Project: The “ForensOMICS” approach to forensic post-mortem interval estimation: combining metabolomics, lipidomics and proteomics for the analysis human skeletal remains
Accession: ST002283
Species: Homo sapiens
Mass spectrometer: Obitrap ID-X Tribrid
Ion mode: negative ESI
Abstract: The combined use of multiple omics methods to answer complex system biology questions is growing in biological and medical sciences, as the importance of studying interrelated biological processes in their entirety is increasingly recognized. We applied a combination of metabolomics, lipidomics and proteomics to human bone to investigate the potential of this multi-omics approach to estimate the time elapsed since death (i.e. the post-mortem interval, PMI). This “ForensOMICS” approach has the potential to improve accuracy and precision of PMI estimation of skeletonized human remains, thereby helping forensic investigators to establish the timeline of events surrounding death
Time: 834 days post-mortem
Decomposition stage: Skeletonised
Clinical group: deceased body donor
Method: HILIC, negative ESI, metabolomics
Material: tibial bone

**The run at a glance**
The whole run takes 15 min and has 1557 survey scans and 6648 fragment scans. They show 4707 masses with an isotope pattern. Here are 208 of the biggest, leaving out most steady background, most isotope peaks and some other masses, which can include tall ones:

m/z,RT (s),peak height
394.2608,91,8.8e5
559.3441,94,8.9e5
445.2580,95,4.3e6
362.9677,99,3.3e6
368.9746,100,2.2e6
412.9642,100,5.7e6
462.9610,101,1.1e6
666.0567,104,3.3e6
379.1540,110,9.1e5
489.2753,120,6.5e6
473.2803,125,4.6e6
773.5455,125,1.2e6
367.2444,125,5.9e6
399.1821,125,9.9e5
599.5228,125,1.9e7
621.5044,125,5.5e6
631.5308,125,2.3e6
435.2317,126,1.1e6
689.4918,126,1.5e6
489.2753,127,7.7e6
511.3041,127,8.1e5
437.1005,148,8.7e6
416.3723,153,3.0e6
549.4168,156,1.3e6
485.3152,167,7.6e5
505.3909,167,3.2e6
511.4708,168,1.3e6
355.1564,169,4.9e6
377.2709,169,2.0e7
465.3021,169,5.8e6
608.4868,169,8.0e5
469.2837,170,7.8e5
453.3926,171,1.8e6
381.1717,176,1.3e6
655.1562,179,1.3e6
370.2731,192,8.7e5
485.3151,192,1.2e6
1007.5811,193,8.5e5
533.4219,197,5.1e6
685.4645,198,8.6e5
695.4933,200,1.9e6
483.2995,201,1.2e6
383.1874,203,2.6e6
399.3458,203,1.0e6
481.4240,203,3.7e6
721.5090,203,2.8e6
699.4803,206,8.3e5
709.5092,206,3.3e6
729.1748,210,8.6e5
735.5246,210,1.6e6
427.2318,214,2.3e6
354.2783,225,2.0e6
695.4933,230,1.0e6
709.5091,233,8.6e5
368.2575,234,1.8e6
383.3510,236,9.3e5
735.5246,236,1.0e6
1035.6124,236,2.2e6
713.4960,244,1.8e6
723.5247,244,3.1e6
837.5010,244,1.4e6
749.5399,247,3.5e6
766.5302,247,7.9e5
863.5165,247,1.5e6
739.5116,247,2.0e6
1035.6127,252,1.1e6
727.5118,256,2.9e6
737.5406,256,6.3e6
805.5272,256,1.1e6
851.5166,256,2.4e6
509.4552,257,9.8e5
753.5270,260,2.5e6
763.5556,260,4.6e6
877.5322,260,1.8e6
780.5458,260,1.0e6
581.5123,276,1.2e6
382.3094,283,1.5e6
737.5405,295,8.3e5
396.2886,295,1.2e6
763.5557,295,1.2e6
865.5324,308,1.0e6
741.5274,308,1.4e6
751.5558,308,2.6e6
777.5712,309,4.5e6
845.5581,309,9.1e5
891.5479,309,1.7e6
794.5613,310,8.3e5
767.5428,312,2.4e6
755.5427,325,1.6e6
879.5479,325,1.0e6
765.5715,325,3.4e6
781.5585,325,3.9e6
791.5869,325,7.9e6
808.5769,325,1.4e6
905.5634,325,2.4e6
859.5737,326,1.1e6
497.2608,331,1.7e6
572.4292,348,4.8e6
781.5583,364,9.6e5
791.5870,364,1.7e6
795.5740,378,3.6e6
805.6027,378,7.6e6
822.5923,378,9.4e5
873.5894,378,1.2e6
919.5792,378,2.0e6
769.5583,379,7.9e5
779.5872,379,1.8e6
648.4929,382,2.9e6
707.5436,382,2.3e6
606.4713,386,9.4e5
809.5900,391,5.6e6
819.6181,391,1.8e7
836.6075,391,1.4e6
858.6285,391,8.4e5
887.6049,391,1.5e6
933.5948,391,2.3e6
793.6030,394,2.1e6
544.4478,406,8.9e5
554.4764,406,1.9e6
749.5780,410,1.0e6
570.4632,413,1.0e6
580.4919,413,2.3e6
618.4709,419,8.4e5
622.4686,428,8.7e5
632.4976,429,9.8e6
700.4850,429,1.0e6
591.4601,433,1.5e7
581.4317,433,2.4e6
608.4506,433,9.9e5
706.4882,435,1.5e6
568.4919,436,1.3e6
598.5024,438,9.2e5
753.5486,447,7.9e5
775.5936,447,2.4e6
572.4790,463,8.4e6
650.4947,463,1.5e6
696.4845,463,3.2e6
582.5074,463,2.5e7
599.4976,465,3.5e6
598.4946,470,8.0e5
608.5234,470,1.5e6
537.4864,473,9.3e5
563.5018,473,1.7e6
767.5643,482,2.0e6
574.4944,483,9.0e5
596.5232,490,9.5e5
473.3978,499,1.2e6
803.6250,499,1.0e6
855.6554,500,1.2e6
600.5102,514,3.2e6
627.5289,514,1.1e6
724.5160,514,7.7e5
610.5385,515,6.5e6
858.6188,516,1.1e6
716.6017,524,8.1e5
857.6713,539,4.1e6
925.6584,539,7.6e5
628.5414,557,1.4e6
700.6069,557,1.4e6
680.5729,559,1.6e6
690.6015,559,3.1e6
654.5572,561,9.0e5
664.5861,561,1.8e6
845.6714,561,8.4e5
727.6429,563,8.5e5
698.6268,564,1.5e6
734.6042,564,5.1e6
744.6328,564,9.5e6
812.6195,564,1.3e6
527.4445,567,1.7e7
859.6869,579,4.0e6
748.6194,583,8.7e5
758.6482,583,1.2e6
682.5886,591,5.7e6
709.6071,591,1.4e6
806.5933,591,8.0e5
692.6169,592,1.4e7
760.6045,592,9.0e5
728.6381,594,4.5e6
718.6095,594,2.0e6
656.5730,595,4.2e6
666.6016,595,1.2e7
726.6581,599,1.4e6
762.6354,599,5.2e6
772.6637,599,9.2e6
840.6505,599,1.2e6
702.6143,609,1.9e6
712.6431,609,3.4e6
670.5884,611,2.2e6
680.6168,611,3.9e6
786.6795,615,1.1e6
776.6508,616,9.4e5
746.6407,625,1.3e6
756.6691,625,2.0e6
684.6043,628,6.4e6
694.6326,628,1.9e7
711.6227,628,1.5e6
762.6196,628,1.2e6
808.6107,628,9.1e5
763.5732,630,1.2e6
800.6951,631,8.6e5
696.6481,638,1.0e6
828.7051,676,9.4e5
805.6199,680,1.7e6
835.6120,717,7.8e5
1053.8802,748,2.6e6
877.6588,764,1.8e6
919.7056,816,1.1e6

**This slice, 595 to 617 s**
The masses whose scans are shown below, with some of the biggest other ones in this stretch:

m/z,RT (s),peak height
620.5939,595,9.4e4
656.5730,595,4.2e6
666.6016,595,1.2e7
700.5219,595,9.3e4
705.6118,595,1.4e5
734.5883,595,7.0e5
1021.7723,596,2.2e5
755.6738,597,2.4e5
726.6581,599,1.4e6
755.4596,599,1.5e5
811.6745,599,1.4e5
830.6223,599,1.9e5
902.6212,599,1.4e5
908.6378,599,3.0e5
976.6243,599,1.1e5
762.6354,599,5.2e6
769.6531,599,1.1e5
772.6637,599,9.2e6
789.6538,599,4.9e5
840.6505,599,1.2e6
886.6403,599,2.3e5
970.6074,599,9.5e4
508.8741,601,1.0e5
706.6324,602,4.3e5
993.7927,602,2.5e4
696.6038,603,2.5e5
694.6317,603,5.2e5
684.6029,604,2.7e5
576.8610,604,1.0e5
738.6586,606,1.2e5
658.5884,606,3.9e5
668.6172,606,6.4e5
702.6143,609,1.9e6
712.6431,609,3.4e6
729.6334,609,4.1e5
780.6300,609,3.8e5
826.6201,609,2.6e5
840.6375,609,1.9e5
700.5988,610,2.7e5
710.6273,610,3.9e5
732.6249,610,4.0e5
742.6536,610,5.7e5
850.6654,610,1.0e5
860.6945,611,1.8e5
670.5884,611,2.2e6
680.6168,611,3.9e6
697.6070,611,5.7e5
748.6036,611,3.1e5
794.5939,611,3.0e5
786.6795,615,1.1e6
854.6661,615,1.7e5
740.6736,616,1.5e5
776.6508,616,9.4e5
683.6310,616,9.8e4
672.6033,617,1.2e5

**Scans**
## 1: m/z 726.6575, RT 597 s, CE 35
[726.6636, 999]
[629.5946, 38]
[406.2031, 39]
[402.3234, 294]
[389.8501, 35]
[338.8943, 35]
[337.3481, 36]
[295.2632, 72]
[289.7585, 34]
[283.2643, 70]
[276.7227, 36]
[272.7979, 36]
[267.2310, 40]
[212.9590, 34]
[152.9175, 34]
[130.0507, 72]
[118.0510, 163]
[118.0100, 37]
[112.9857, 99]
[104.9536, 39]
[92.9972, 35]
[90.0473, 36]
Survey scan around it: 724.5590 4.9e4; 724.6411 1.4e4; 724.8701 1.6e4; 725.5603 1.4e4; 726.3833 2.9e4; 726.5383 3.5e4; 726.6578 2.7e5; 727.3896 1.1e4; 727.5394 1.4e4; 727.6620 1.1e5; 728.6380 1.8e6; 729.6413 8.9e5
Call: Probably Cer 44:0;O5, C44H89NO6, as [M-H]-. Another ion of the same compound would help confirm this. (p = 0.83).
Peak formulas, by exact mass:
118.0510: C4H8NO3-
130.0507: C5H8NO3-
267.2310: C17H31O2-
283.2643: C18H35O2-
295.2632: C19H35O2-
337.3481: C23H45O-
402.3234: C22H44NO5-
726.6636: C44H88NO6- precursor

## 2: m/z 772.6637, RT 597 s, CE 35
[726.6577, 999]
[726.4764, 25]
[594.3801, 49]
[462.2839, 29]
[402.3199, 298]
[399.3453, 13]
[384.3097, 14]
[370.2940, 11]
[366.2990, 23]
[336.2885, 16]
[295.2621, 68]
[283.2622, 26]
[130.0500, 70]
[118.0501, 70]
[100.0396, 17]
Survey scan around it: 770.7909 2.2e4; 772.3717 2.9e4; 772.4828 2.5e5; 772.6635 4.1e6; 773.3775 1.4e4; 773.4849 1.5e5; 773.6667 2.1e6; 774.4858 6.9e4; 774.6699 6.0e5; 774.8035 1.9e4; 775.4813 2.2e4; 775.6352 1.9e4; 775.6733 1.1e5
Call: Comes out with scan 1, and together they fit one molecule, C44H89NO6, as [M-H]- there and [M+HCOO]- here. So this ion is probably C45H90NO8-.
Peak formulas, by exact mass:
118.0501: C4H8NO3-
130.0500: C5H8NO3-
295.2621: C19H35O2-
402.3199: C22H44NO5-
726.6577: C44H88NO6-

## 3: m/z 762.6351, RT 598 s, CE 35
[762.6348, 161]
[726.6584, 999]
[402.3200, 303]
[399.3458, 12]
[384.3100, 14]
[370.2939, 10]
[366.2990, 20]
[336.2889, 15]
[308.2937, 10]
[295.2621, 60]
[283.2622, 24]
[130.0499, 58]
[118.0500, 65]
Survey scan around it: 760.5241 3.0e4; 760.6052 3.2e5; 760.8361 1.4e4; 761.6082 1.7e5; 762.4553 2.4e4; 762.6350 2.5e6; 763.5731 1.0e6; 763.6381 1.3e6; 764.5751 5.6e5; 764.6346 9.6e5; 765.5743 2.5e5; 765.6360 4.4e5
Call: Comes out with scan 1, and together they fit one molecule, C44H89NO6, as [M-H]- there and [M+Cl]- here. A weak lead: Cer 44:0;O5, C44H89NO6, [M+Cl]-. (p = 0.64).
Peak formulas, by exact mass:
118.0500: C4H8NO3-
130.0499: C5H8NO3-
295.2621: C19H35O2-
402.3200: C22H44NO5-
726.6584: C44H88NO6-
762.6348: C44H89ClNO6- precursor

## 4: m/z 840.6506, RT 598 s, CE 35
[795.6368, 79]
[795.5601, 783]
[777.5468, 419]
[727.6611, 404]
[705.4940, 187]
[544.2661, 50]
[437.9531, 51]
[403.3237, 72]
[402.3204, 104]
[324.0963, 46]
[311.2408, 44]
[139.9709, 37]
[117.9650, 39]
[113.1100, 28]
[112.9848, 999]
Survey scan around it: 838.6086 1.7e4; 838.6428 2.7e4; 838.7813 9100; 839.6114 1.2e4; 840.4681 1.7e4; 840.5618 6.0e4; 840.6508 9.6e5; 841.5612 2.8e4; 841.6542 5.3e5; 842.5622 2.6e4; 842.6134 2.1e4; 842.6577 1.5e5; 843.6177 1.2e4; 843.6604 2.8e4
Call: Appears at about the same time as scan 1, and together they fit one molecule, C44H89NO6, as [M-H]- there and [M+CF3COO]- here. Without that clue: Ion formula probably C46H91NNaO10-. Another ion of the same compound would help confirm this. (p = 0.87).
Peak formulas, by exact mass:
112.9848: C2H2NaO4-
402.3204: C22H44NO5-
795.6368: C45H88NaO9-

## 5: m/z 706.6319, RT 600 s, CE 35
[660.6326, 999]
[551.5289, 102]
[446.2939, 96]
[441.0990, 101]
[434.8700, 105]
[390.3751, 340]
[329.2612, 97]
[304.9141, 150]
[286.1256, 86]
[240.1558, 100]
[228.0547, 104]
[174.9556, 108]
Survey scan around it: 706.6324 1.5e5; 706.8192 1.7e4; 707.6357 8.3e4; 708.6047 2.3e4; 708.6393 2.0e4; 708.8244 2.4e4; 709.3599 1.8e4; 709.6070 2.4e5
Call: Likely formula C43H83NO3 ([M+HCOO]-, ion C44H84NO5-). (p = 0.82). Likely class: Sphingolipids.
Peak formulas, by exact mass:
390.3751: C26H48NO-
660.6326: C43H82NO3-

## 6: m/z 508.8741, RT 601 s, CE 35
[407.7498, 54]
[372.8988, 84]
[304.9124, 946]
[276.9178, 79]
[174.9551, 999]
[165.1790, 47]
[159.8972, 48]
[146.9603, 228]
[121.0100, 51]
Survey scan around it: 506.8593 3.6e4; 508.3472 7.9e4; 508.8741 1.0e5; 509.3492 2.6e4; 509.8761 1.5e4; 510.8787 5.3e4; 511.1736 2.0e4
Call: Likely inorganic or metal-containing ion. (p = 0.80) The spectrum may be mixed.

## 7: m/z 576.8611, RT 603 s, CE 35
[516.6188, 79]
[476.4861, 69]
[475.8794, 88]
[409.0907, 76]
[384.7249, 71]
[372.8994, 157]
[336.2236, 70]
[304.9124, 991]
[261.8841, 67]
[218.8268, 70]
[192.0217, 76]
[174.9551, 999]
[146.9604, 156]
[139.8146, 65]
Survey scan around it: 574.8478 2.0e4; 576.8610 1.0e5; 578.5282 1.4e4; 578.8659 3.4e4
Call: Likely inorganic or metal-containing ion. (p = 0.80)

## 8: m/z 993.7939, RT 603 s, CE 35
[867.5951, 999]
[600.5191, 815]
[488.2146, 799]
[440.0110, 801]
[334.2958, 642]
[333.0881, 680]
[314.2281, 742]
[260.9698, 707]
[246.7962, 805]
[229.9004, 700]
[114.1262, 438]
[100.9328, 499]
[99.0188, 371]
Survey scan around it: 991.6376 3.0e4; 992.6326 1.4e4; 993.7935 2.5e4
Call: Ion formula probably C66H105O6-. A better scan would help confirm this. Some main peaks are unassigned, so the spectrum may be mixed.

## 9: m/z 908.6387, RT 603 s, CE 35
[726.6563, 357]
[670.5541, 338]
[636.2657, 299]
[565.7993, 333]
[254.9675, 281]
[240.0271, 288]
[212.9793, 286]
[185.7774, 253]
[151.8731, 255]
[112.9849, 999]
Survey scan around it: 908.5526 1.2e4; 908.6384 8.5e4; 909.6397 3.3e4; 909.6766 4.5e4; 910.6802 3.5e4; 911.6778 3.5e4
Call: Ion formula probably C51H91NO10P-. Some main peaks are unassigned, so the spectrum may be mixed.

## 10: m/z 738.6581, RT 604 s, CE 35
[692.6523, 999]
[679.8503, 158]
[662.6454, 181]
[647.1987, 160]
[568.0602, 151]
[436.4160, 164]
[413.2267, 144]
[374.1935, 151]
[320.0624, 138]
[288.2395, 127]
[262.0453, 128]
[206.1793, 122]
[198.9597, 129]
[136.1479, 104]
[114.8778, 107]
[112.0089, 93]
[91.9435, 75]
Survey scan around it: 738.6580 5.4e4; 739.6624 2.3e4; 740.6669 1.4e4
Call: Ion formula C45H88NO6-; adduct and structure open.

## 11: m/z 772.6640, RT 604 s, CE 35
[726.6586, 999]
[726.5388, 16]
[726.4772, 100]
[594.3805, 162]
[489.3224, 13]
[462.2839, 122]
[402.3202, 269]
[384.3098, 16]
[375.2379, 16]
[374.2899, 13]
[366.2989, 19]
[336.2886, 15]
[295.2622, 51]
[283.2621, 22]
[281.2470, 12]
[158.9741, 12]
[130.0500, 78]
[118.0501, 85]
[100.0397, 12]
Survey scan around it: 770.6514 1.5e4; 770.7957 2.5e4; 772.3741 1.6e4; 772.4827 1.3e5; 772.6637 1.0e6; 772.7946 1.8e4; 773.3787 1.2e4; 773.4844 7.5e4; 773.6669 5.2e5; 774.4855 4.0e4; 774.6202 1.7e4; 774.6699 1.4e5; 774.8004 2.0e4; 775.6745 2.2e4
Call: Comes out with scan 1, and the two masses fit one molecule, C44H89NO6, as [M-H]- there and [M+HCOO]- here. So this ion is probably C45H90NO8-.
Peak formulas, by exact mass:
118.0501: C4H8NO3-
130.0500: C5H8NO3-
295.2622: C19H35O2-
402.3202: C22H44NO5-
726.6586: C44H88NO6-

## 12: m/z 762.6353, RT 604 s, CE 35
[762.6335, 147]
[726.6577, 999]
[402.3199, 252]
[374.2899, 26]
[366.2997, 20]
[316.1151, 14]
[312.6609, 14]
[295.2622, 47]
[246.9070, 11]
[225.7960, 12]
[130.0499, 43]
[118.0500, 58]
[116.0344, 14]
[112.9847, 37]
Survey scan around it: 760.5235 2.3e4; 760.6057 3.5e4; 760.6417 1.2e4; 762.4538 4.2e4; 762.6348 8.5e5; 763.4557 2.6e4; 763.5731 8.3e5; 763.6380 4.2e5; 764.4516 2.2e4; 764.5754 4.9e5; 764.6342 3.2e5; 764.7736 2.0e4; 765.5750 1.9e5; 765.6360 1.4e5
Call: Appears at about the same time as scan 1, and the two masses fit one molecule, C44H89NO6, as [M-H]- there and [M+Cl]- here. A weak lead: Cer 44:0;O5, C44H89NO6, [M+Cl]-. (p = 0.64).
Peak formulas, by exact mass:
118.0500: C4H8NO3-
130.0499: C5H8NO3-
295.2622: C19H35O2-
402.3199: C22H44NO5-
726.6577: C44H88NO6-
762.6335: C44H89ClNO6- precursor

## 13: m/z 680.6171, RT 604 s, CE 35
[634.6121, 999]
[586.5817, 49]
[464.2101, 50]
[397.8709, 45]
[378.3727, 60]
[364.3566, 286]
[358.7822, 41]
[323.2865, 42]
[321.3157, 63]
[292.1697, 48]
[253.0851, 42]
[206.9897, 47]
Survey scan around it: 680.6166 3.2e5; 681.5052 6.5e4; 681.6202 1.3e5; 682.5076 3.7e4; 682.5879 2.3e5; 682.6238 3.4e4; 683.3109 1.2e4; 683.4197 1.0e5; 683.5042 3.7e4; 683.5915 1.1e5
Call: Ion formula C42H82NO5-; adduct and structure open. (p = 1.00). Likely class: Sphingolipids.
Peak formulas, by exact mass:
321.3157: C22H41O-
364.3566: C24H46NO-
378.3727: C25H48NO-
634.6121: C41H80NO3-

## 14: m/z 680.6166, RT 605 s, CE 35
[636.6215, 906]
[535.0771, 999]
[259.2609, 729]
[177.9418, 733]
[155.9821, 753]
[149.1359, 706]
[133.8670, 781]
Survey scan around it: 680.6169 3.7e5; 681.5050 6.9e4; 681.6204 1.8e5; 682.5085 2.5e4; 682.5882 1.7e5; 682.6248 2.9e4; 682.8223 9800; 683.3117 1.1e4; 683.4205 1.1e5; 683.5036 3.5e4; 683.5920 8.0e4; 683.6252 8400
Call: Ion formula C42H82NO5-; adduct and structure open. A better scan would help confirm this. Some main peaks are unassigned, so the spectrum may be mixed.

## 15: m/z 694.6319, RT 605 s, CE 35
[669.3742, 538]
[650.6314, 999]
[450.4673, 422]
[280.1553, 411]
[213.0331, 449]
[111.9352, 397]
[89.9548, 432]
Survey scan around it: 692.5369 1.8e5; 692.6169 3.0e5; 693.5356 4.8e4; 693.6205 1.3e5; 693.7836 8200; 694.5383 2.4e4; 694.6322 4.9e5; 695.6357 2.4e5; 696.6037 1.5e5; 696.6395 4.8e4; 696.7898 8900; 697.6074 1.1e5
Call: Ion formula C43H84NO5-; adduct and structure open. A better scan would help confirm this. Some main peaks are unassigned, so the spectrum may be mixed.

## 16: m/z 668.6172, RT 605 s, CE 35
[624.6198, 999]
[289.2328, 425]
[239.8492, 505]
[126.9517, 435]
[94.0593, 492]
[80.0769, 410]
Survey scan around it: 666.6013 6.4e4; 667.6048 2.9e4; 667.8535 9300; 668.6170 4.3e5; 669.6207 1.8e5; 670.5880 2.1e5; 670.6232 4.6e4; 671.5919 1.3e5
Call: Ion formula C41H82NO5-; adduct and structure open. A better scan would help confirm this. Some main peaks are unassigned, so the spectrum may be mixed.

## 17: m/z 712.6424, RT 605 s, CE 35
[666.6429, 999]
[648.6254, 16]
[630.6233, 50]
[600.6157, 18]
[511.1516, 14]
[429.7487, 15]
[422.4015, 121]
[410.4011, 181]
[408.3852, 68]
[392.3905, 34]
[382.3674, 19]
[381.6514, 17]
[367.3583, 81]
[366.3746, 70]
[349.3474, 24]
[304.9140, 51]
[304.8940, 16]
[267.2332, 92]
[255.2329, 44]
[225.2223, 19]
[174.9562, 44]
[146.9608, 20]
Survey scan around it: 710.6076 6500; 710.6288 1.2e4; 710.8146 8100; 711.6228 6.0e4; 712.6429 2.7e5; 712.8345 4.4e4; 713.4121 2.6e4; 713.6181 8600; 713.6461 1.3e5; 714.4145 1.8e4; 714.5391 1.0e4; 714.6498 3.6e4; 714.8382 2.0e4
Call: Likely formula C42H85NO4 ([M+HCOO]-, ion C43H86NO6-). (p = 0.94). Likely class: Sphingolipids.
Peak formulas, by exact mass:
255.2329: C16H31O2-
267.2332: C17H31O2-
366.3746: C24H48NO-
367.3583: C24H47O2-
408.3852: C26H50NO2-
410.4011: C26H52NO2-
422.4015: C27H52NO2-
666.6429: C42H84NO4-

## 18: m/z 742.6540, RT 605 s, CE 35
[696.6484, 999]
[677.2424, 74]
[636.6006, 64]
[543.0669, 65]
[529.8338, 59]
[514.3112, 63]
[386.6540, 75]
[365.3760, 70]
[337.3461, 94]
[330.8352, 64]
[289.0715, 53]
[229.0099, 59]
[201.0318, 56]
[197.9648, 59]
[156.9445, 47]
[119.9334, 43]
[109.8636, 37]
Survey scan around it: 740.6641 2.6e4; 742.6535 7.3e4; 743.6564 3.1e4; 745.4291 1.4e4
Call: Ion formula probably C44H88NO7-. (p = 0.83). Likely class: Sphingolipids.
Peak formulas, by exact mass:
337.3461: C23H45O-
365.3760: C25H49O-
696.6484: C43H86NO5-

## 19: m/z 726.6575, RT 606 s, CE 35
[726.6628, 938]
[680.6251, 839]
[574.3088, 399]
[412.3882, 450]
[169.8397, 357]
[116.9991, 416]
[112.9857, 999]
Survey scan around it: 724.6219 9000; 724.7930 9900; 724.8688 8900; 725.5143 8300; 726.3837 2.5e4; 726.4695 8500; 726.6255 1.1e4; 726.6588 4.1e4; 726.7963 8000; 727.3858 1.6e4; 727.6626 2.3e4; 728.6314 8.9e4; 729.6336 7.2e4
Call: Ion formula probably C44H88NO6-. A better scan would help confirm this. The spectrum may be mixed.

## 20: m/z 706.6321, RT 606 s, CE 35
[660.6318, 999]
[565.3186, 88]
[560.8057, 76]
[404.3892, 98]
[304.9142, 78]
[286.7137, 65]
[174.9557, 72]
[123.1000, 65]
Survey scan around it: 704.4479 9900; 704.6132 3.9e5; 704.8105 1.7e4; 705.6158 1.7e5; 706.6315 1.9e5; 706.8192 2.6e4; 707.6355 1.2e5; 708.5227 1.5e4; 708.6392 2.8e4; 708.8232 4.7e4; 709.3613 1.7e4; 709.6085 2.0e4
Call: Likely formula C43H83NO3 ([M+HCOO]-, ion C44H84NO5-). (p = 0.93).
Peak formulas, by exact mass:
404.3892: C27H50NO-
660.6318: C43H82NO3-

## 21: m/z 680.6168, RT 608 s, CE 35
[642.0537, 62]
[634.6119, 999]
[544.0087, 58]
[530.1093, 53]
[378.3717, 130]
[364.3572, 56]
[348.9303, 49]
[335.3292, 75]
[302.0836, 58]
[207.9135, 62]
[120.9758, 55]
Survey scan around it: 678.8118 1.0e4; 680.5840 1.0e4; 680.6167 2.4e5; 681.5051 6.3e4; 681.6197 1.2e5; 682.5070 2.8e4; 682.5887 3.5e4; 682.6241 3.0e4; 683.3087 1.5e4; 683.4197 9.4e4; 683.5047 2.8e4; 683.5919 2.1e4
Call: Ion formula C42H82NO5-; adduct and structure open. (p = 1.00). Likely class: Sphingolipids.
Peak formulas, by exact mass:
335.3292: C23H43O-
364.3572: C24H46NO-
378.3717: C25H48NO-
634.6119: C41H80NO3-

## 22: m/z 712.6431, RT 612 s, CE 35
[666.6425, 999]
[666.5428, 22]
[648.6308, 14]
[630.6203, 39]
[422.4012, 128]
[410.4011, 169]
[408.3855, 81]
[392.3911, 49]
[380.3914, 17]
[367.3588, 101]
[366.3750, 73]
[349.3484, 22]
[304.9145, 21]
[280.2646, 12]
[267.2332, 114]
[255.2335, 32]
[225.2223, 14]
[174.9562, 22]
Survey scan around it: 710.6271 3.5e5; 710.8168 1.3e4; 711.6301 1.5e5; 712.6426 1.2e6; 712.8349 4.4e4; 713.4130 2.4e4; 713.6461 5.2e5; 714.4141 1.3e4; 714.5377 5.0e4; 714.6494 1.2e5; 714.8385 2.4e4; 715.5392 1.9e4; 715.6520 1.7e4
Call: Likely formula C42H85NO4 ([M+HCOO]-, ion C43H86NO6-). (p = 0.95). Likely class: Sphingolipids.
Peak formulas, by exact mass:
267.2332: C17H31O2-
366.3750: C24H48NO-
367.3588: C24H47O2-
392.3911: C26H50NO-
408.3855: C26H50NO2-
410.4011: C26H52NO2-
422.4012: C27H52NO2-
666.6425: C42H84NO4-

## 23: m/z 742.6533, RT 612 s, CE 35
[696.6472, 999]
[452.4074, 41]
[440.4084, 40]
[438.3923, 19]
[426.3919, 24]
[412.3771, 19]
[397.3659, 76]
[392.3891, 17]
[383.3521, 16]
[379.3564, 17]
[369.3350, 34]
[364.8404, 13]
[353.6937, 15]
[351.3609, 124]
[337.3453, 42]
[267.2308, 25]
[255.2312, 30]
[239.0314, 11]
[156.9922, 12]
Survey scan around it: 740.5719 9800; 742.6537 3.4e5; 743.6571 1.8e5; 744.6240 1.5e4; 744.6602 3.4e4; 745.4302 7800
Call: Ion formula C44H88NO7-; adduct and structure open. (p = 1.00). Likely class: Sphingolipids.
Peak formulas, by exact mass:
337.3453: C23H45O-
351.3609: C24H47O-
397.3659: C25H49O3-
440.4084: C27H54NO3-
452.4074: C28H54NO3-
696.6472: C43H86NO5-

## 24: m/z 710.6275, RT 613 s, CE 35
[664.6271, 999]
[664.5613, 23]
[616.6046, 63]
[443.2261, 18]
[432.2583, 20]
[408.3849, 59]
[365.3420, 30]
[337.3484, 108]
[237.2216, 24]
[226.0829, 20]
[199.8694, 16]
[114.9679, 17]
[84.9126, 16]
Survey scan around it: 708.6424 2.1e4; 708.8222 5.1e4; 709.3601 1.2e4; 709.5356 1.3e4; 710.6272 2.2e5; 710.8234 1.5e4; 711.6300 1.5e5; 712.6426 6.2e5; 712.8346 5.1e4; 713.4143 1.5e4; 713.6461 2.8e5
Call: Ion formula C43H84NO6-; adduct and structure open. (p = 1.00).
Peak formulas, by exact mass:
337.3484: C23H45O-
408.3849: C26H50NO2-
616.6046: C41H78NO2-
664.6271: C42H82NO4-

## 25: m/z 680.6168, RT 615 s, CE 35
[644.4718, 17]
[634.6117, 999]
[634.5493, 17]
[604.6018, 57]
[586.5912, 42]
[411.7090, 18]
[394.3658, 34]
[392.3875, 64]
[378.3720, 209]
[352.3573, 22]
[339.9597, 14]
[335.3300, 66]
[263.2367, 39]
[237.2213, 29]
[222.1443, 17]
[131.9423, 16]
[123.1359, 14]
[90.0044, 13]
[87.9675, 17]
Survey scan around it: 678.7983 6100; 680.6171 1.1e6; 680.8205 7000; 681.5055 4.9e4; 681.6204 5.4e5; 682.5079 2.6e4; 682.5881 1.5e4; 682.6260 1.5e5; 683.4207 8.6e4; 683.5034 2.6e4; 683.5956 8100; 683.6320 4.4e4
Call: Ion formula C42H82NO5-; adduct and structure open. (p = 1.00). Likely class: Sphingolipids.
Peak formulas, by exact mass:
335.3300: C23H43O-
378.3720: C25H48NO-
392.3875: C26H50NO-
586.5912: C40H76NO-
604.6018: C40H78NO2-
634.6117: C41H80NO3-

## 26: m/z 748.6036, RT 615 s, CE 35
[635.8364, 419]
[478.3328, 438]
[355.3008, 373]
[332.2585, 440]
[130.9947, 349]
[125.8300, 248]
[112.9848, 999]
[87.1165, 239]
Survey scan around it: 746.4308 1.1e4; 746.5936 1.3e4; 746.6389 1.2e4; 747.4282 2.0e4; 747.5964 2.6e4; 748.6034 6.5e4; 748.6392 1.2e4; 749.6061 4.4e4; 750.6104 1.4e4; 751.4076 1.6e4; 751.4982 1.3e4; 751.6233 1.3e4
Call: Elutes with scan 13, and the two masses fit one molecule, C41H81NO3, as [M+HCOO]- there and [M+HCOO+HCOONa]- here. The ion is then C43H83NNaO7-.
Peak formulas, by exact mass:
87.1165: C6H15-
112.9848: C2H2NaO4-
130.9947: C2H4NaO5-
355.3008: C25H39O-

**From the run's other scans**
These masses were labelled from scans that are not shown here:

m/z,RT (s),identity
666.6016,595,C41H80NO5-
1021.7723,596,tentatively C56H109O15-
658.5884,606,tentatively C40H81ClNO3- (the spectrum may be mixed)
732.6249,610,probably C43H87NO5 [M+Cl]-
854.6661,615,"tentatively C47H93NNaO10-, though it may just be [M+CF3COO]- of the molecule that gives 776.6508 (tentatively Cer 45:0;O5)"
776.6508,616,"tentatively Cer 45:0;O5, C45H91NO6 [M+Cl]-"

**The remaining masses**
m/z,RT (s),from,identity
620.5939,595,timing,probably [M-H]- of the molecule that gives 666.6016 (C40H79NO3)
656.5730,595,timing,probably [M+Cl]- of the molecule that gives 666.6016 (C40H79NO3)
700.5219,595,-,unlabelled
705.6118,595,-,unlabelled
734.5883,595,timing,probably [M+HCOO+HCOONa]- of the molecule that gives 666.6016 (C40H79NO3)
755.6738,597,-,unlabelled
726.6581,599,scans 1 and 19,"likely Cer 44:0;O5, C44H89NO6 [M-H]-"
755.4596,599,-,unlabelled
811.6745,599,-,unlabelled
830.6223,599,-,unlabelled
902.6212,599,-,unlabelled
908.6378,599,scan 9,tentatively C51H91NO10P- (the spectrum may be mixed)
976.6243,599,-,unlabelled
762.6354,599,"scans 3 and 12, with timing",probably [M+Cl]- of the molecule that gives 726.6581 (likely Cer 44:0;O5)
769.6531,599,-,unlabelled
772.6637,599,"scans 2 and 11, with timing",probably [M+HCOO]- of the molecule that gives 726.6581 (likely Cer 44:0;O5)
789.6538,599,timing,probably [M+NO3]- of the molecule that gives 726.6581 (likely Cer 44:0;O5)
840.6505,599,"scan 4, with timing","tentatively C46H91NNaO10-, though it may just be [M+CF3COO]- of the molecule that gives 726.6581 (likely Cer 44:0;O5)"
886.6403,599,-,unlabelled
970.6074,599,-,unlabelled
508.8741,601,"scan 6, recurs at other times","probably an inorganic or metal-containing ion (perhaps background, or a peak's tail)"
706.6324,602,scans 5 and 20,probably C43H83NO3 [M+HCOO]-
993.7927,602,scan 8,tentatively C66H105O6- (the spectrum may be mixed)
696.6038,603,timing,probably [M+Cl]- of the molecule that gives 706.6324 (C43H83NO3)
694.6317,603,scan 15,probably C43H84NO5- (the spectrum may be mixed)
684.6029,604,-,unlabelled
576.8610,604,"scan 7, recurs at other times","probably an inorganic or metal-containing ion (perhaps background, or a peak's tail)"
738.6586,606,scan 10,probably C45H88NO6-
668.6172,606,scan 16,probably C41H82NO5- (the spectrum may be mixed)
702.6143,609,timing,probably [M+Cl]- of the molecule that gives 712.6431 (C42H85NO4)
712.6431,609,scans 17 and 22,probably C42H85NO4 [M+HCOO]-
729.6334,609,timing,probably [M+NO3]- of the molecule that gives 712.6431 (C42H85NO4)
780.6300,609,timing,probably [M+HCOO+HCOONa]- of the molecule that gives 712.6431 (C42H85NO4)
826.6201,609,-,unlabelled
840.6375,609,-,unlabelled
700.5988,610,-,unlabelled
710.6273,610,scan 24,C43H84NO6-
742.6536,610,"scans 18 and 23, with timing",probably [M+HCOO]- of the molecule that gives 732.6249 (C43H87NO5)
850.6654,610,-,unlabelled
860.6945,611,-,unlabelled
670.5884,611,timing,probably [M+Cl]- of the molecule that gives 680.6168 (C41H81NO3)
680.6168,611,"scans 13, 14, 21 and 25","C42H82NO5-, which with 670.5884, 697.6070 and 748.6036 fits [M+HCOO]- of C41H81NO3"
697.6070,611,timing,probably [M+NO3]- of the molecule that gives 680.6168 (C41H81NO3)
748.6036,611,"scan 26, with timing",probably [M+HCOO+HCOONa]- of the molecule that gives 680.6168 (C41H81NO3)
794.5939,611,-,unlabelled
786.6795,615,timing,probably [M+HCOO]- of the molecule that gives 776.6508 (tentatively Cer 45:0;O5)
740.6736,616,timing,probably [M-H]- of the molecule that gives 776.6508 (tentatively Cer 45:0;O5)
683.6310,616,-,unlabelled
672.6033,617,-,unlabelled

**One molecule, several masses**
- At 595 s, 4 masses probably come from one molecule, C40H79NO3: 666.6016 [M+HCOO]-, 620.5939 [M-H]-, 656.5730 [M+Cl]- and 734.5883 [M+HCOO+HCOONa]-.
- At 599 s, 4 masses probably come from one molecule, likely Cer 44:0;O5 (C44H89NO6): 726.6581 [M-H]-, 772.6637 [M+HCOO]-, 762.6354 [M+Cl]- and 789.6538 [M+NO3]-.
- At 602 s, 2 masses probably come from one molecule, C43H83NO3: 706.6324 [M+HCOO]- and 696.6038 [M+Cl]-.
- At 609 s, 4 masses probably come from one molecule, C42H85NO4: 712.6431 [M+HCOO]-, 702.6143 [M+Cl]-, 729.6334 [M+NO3]- and 780.6300 [M+HCOO+HCOONa]-.
- At 610 s, 2 masses probably come from one molecule, C43H87NO5: 732.6249 [M+Cl]- and 742.6536 [M+HCOO]-.
- At 611 s, 4 masses probably come from one molecule, C41H81NO3: 680.6168 [M+HCOO]-, 670.5884 [M+Cl]-, 697.6070 [M+NO3]- and 748.6036 [M+HCOO+HCOONa]-.
- At 616 s, 3 masses probably come from one molecule, tentatively Cer 45:0;O5 (C45H91NO6): 776.6508 [M+Cl]-, 740.6736 [M-H]- and 786.6795 [M+HCOO]-.